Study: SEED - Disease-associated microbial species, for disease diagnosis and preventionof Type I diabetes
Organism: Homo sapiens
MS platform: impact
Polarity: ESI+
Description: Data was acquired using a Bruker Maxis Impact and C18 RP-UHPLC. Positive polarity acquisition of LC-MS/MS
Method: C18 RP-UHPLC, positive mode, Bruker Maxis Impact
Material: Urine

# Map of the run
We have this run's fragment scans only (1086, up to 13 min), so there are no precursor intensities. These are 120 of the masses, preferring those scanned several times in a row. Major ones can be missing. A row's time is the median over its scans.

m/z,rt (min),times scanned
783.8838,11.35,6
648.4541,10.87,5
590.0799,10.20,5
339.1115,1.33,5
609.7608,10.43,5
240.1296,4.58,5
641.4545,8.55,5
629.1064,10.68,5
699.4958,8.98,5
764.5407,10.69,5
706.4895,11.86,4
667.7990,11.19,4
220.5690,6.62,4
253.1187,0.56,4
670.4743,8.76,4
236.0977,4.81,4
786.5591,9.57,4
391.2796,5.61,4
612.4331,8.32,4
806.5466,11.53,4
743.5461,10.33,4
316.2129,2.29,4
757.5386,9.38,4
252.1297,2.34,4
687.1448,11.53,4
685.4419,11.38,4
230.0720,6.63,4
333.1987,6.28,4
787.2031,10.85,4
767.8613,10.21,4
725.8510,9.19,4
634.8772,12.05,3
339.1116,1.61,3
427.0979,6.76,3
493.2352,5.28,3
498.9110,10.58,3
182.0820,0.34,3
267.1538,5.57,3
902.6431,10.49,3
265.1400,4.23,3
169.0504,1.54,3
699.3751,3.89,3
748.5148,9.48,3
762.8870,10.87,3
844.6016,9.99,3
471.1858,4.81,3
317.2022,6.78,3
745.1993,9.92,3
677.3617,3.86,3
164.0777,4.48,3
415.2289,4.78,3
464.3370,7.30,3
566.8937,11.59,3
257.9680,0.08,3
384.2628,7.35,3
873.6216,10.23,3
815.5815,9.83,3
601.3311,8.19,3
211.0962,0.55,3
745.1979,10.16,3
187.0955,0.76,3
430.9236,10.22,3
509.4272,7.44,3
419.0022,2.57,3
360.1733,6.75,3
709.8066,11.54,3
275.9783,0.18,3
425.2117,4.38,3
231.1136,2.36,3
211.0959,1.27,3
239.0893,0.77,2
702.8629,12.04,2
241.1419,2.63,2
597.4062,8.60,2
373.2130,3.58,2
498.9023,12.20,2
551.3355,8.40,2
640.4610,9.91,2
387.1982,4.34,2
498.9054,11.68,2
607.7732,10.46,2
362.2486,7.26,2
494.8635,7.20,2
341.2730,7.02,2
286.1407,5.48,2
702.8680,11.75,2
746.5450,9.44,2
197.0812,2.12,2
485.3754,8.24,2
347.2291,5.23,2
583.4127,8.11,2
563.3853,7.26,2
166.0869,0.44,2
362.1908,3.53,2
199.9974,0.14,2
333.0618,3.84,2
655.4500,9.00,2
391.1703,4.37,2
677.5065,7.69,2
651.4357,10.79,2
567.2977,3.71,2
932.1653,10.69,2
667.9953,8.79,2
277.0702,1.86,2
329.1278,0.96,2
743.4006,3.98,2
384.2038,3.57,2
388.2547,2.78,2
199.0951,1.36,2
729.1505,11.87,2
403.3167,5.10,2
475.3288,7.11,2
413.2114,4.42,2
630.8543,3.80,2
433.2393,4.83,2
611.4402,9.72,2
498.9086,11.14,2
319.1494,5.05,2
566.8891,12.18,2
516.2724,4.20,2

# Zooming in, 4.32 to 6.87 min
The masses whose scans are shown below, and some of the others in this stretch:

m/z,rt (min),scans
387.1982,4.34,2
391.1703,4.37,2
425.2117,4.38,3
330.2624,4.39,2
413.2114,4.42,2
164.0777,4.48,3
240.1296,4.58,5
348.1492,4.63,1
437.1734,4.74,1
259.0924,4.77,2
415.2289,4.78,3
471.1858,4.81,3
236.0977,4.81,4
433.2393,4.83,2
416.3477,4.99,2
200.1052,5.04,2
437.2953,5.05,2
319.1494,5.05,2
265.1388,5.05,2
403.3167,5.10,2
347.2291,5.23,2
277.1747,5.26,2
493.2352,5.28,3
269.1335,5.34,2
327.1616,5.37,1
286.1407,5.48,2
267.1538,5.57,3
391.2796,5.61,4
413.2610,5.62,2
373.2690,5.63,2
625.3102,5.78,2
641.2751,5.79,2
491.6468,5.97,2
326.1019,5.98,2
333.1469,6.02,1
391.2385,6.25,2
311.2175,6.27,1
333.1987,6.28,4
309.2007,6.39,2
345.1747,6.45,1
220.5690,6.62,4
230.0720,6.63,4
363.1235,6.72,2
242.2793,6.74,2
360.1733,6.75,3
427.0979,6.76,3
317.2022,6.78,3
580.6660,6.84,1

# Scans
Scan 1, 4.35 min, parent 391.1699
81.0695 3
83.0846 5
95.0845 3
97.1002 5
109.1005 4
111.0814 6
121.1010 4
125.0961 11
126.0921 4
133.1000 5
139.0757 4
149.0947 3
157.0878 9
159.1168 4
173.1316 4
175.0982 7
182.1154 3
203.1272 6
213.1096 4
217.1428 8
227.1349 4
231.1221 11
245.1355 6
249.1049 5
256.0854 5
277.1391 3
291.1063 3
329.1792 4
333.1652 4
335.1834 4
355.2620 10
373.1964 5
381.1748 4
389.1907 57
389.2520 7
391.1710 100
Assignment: Fragments with one fitting formula: 97.1002 C7H13+, 83.0846 C6H11+. No confident formula. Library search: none.

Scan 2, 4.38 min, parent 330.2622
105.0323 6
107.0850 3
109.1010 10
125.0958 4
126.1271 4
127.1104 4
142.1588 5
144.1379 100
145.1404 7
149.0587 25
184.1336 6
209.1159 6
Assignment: Ion formula probably C18H36NO4+.
Annotated peaks:
105.0323 C7H5O+
109.1010 C8H13+
125.0958 C8H13O+
142.1588 C9H20N+
144.1379 C8H18NO+
149.0587 C9H9O2+
184.1336 C10H18NO2+

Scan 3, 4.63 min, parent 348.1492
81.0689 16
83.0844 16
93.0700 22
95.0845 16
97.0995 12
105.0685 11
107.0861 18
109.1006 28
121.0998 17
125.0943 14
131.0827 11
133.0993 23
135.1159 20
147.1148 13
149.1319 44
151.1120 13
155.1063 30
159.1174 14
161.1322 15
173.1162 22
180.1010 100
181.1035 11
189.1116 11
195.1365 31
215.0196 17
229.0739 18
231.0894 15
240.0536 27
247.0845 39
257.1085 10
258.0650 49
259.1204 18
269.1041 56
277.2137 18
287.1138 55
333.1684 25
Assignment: Fragments with one fitting formula: 97.0995 C7H13+, 83.0844 C6H11+. No confident formula. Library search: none.

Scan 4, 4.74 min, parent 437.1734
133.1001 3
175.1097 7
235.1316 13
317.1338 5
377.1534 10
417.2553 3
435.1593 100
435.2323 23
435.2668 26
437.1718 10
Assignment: Ion formula probably C20H30NaO9+.

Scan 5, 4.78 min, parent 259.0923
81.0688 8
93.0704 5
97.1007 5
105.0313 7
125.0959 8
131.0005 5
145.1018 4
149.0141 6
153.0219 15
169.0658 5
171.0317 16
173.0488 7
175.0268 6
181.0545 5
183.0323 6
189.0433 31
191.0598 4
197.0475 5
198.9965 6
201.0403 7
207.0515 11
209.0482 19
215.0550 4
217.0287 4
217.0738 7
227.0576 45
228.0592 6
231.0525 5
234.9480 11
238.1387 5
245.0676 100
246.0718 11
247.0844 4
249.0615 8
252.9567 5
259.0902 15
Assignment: Reads as metal adduct ion.

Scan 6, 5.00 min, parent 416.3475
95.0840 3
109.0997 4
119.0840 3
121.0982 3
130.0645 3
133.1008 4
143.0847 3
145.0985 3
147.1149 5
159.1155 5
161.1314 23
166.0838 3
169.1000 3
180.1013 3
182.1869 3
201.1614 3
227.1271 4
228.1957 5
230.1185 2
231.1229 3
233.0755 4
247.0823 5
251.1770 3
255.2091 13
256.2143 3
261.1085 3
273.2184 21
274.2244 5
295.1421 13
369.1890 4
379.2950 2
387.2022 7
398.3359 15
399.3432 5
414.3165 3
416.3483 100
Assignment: The ion is C27H46NO2+. This scan alone may not settle the call.

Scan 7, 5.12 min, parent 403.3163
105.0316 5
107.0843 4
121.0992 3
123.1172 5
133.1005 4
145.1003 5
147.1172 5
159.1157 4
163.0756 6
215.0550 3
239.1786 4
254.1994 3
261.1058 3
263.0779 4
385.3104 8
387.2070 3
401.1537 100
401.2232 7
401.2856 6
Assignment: Ion formula probably C26H43O3+. This scan alone may not settle the call. Some main peaks are unassigned, so the spectrum may be mixed.

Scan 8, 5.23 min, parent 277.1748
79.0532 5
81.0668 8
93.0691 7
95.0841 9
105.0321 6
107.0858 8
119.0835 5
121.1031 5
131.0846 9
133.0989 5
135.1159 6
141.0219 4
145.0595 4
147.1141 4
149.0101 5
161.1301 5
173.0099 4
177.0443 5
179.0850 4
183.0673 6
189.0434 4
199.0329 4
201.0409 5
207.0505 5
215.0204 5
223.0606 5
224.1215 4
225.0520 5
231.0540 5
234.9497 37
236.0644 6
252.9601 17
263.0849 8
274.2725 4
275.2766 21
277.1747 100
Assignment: Ion formula probably C15H26NaO3+. This scan alone may not settle the call.

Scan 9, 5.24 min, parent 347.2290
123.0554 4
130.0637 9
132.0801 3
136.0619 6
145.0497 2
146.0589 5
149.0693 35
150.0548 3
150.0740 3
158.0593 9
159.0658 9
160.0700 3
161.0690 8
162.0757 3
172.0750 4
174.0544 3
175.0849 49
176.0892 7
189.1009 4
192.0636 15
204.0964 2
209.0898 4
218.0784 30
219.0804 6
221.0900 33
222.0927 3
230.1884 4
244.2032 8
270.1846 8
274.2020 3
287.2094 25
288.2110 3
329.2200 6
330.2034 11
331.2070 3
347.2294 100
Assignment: Ion formula probably C20H31N2O3+. This scan alone may not settle the call.
Annotated peaks:
123.0554 C6H7N2O+
130.0637 C9H8N+
132.0801 C9H10N+
146.0589 C9H8NO+
149.0693 C8H9N2O+
150.0548 C8H8NO2+
158.0593 C10H8NO+
172.0750 C11H10NO+
174.0544 C10H8NO2+
175.0849 C10H11N2O+
189.1009 C11H13N2O+
192.0636 C10H10NO3+
209.0898 C10H13N2O3+
221.0900 C11H13N2O3+
270.1846 C18H24NO+ (loss of C2H7NO2)
287.2094 C18H27N2O+ (loss of C2H4O2)
329.2200 C20H29N2O2+ (loss of H2O)
330.2034 C20H28NO3+ (loss of NH3)
347.2294 C20H31N2O3+ (precursor)

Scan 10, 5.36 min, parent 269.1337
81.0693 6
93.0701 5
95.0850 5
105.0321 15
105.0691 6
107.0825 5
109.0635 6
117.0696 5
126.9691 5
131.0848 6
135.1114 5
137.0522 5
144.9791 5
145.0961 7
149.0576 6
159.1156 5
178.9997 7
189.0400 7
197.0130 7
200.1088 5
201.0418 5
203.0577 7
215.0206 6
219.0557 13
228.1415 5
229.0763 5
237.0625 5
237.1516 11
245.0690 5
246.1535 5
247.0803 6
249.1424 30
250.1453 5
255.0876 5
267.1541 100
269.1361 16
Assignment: Fragments with one fitting formula: 145.0961 C6H13N2O2+, 135.1114 C5H15N2O2+. No confident formula. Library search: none.

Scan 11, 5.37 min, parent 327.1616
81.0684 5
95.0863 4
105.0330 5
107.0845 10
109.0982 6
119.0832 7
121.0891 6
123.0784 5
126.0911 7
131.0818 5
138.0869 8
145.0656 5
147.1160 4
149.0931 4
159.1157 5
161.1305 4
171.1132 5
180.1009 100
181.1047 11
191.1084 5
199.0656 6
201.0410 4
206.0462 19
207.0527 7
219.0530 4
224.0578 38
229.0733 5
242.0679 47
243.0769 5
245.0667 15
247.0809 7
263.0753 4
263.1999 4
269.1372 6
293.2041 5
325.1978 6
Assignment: Ion formula probably C20H23O4+. This spectrum alone may not be enough to confirm it. Some main peaks are unassigned, so the spectrum may be mixed.

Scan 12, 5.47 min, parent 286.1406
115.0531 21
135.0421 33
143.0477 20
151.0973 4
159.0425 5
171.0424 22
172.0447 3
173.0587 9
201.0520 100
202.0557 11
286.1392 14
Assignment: The ion is C17H20NO3+. This scan alone may not settle the call. Some main peaks are unassigned, so the spectrum may be mixed.

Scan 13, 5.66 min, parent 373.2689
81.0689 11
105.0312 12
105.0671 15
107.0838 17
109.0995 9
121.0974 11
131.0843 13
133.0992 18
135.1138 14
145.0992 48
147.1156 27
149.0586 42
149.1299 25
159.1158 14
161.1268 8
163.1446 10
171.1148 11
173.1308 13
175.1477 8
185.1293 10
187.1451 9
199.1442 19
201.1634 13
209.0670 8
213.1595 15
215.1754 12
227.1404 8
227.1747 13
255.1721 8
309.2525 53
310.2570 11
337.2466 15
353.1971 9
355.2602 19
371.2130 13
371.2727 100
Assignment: Mass differences fit H2O to 355.2602, 2 H2O to 337.2466, CH2O2 + H2O to 309.2525. No confident formula. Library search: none.

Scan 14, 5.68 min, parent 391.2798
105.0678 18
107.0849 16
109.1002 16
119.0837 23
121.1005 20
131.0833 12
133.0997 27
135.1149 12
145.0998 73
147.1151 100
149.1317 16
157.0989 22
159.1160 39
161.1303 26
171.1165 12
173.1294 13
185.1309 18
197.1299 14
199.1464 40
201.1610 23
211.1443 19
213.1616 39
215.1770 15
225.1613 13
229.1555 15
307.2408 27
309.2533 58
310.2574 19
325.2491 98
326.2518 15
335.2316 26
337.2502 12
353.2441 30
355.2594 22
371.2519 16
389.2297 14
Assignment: Likely 12-Ketolithocholic acid, CC(CCC(=O)O)C1CCC2C3CCC4CC(O)CCC4(C)C3CC(=O)C12C or a close isomer (C24H38O4, [M+H]+). Class: Steroids and steroid derivatives. This scan alone may not settle the call.
Candidates for C24H38O4 [M+H]+, with the chance of each:
12-Ketolithocholic acid, CC(CCC(=O)O)C1CCC2C3CCC4CC(O)CCC4(C)C3CC(=O)C12C (0.46)
7beta-Hydroxy-12-oxo-5beta-cholan-24-oic Acid, CC(CCC(=O)O)C1CCC2C3C(O)CC4CCCCC4(C)C3CC(=O)C12C (0.04)
none of these (0.50)
Annotated peaks:
107.0849 C8H11+
109.1002 C8H13+
121.1005 C9H13+
133.0997 C10H13+
145.0998 C11H13+
147.1151 C11H15+
149.1317 C11H17+
159.1160 C12H15+
171.1165 C13H15+
185.1309 C14H17+
199.1464 C15H19+
213.1616 C16H21+
307.2408 C23H31+
325.2491 C23H33O+
337.2502 C24H33O+ (loss of 3 H2O)
355.2594 C24H35O2+ (loss of 2 H2O)

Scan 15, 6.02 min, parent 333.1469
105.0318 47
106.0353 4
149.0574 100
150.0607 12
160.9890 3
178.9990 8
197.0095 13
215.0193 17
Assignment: Tentative formulas, best first: C17H21N2O5+, score 0.13. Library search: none.

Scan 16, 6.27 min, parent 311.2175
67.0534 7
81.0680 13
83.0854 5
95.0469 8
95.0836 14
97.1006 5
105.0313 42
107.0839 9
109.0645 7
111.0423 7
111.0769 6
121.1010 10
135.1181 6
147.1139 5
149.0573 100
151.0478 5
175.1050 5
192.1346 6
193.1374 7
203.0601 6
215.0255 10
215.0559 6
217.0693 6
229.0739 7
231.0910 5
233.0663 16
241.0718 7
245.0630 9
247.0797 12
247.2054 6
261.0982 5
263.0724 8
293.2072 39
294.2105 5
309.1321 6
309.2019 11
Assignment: Mass differences fit H2O to 293.2072. Fragments with one fitting formula: 135.1181 C10H15+, 97.1006 C7H13+, 83.0854 C6H11+. No confident formula. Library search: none.

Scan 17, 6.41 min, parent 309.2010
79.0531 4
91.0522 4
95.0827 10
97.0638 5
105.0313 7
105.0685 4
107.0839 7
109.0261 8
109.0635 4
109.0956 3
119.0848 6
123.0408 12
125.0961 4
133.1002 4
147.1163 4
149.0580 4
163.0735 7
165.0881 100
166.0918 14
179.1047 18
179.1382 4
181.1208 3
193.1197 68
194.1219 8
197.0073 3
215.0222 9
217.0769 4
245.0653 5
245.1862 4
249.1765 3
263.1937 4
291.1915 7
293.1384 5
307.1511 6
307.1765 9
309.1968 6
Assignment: Tentative formulas, best first: C13H29N2O6+, score 0.22. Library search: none.

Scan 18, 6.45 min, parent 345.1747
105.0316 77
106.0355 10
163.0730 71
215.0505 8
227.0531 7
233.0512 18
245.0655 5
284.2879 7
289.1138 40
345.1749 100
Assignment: Mass differences fit C4H8 to 289.1138. Tentative formulas, best first: C18H25N4OS+, score 0.13. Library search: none.

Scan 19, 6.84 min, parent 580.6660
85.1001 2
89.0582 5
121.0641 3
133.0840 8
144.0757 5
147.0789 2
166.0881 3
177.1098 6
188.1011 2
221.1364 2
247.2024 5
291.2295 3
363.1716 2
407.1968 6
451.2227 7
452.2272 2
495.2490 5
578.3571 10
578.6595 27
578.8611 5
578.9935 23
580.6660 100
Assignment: Fragments with one fitting formula: 89.0582 C4H9O2+, 85.1001 C6H13+. Possible markers: 89.0582 (polyethylene glycol unit). No confident formula. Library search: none.

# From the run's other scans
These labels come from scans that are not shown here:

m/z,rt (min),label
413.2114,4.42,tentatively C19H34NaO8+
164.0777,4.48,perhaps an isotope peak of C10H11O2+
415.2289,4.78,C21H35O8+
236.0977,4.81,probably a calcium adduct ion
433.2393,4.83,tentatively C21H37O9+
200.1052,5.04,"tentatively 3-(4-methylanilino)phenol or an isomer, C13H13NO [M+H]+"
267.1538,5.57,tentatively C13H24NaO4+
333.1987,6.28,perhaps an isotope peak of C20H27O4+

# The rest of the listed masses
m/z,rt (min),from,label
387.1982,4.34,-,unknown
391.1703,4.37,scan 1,unknown
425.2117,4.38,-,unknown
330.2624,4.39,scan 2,tentatively C18H36NO4+
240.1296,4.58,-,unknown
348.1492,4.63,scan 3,unknown
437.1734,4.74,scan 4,tentatively C20H30NaO9+
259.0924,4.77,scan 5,probably a metal adduct ion
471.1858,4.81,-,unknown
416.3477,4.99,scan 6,probably C27H46NO2+
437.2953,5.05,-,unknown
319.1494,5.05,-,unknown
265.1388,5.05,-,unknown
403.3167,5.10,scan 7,tentatively C26H43O3+ (the spectrum may be mixed)
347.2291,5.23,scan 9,tentatively C20H31N2O3+
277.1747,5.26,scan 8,tentatively C15H26NaO3+
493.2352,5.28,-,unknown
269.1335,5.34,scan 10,unknown
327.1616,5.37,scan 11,tentatively C20H23O4+ (the spectrum may be mixed)
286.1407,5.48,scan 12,probably C17H20NO3+ (the spectrum may be mixed)
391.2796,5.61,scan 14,"likely 12-Ketolithocholic acid or an isomer, C24H38O4 [M+H]+"
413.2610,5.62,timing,probably [M+Na]+ of the molecule that gives 391.2796 (likely 12-Ketolithocholic acid or an isomer)
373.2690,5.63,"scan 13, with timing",probably [M+H-H2O]+ of the molecule that gives 391.2796 (likely 12-Ketolithocholic acid or an isomer)
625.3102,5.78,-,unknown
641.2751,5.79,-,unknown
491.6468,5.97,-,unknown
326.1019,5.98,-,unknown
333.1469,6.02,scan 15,unknown
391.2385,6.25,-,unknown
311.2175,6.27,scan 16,unknown
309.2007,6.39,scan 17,unknown
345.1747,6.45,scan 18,unknown
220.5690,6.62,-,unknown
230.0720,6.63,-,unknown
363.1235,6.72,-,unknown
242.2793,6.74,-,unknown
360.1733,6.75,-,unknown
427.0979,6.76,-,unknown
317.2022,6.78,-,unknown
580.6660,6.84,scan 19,unknown

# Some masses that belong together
- At 5.61 min, 3 masses probably come from one molecule, likely 12-Ketolithocholic acid or an isomer (C24H38O4): 391.2796 [M+H]+, 413.2610 [M+Na]+ and 373.2690 [M+H-H2O]+.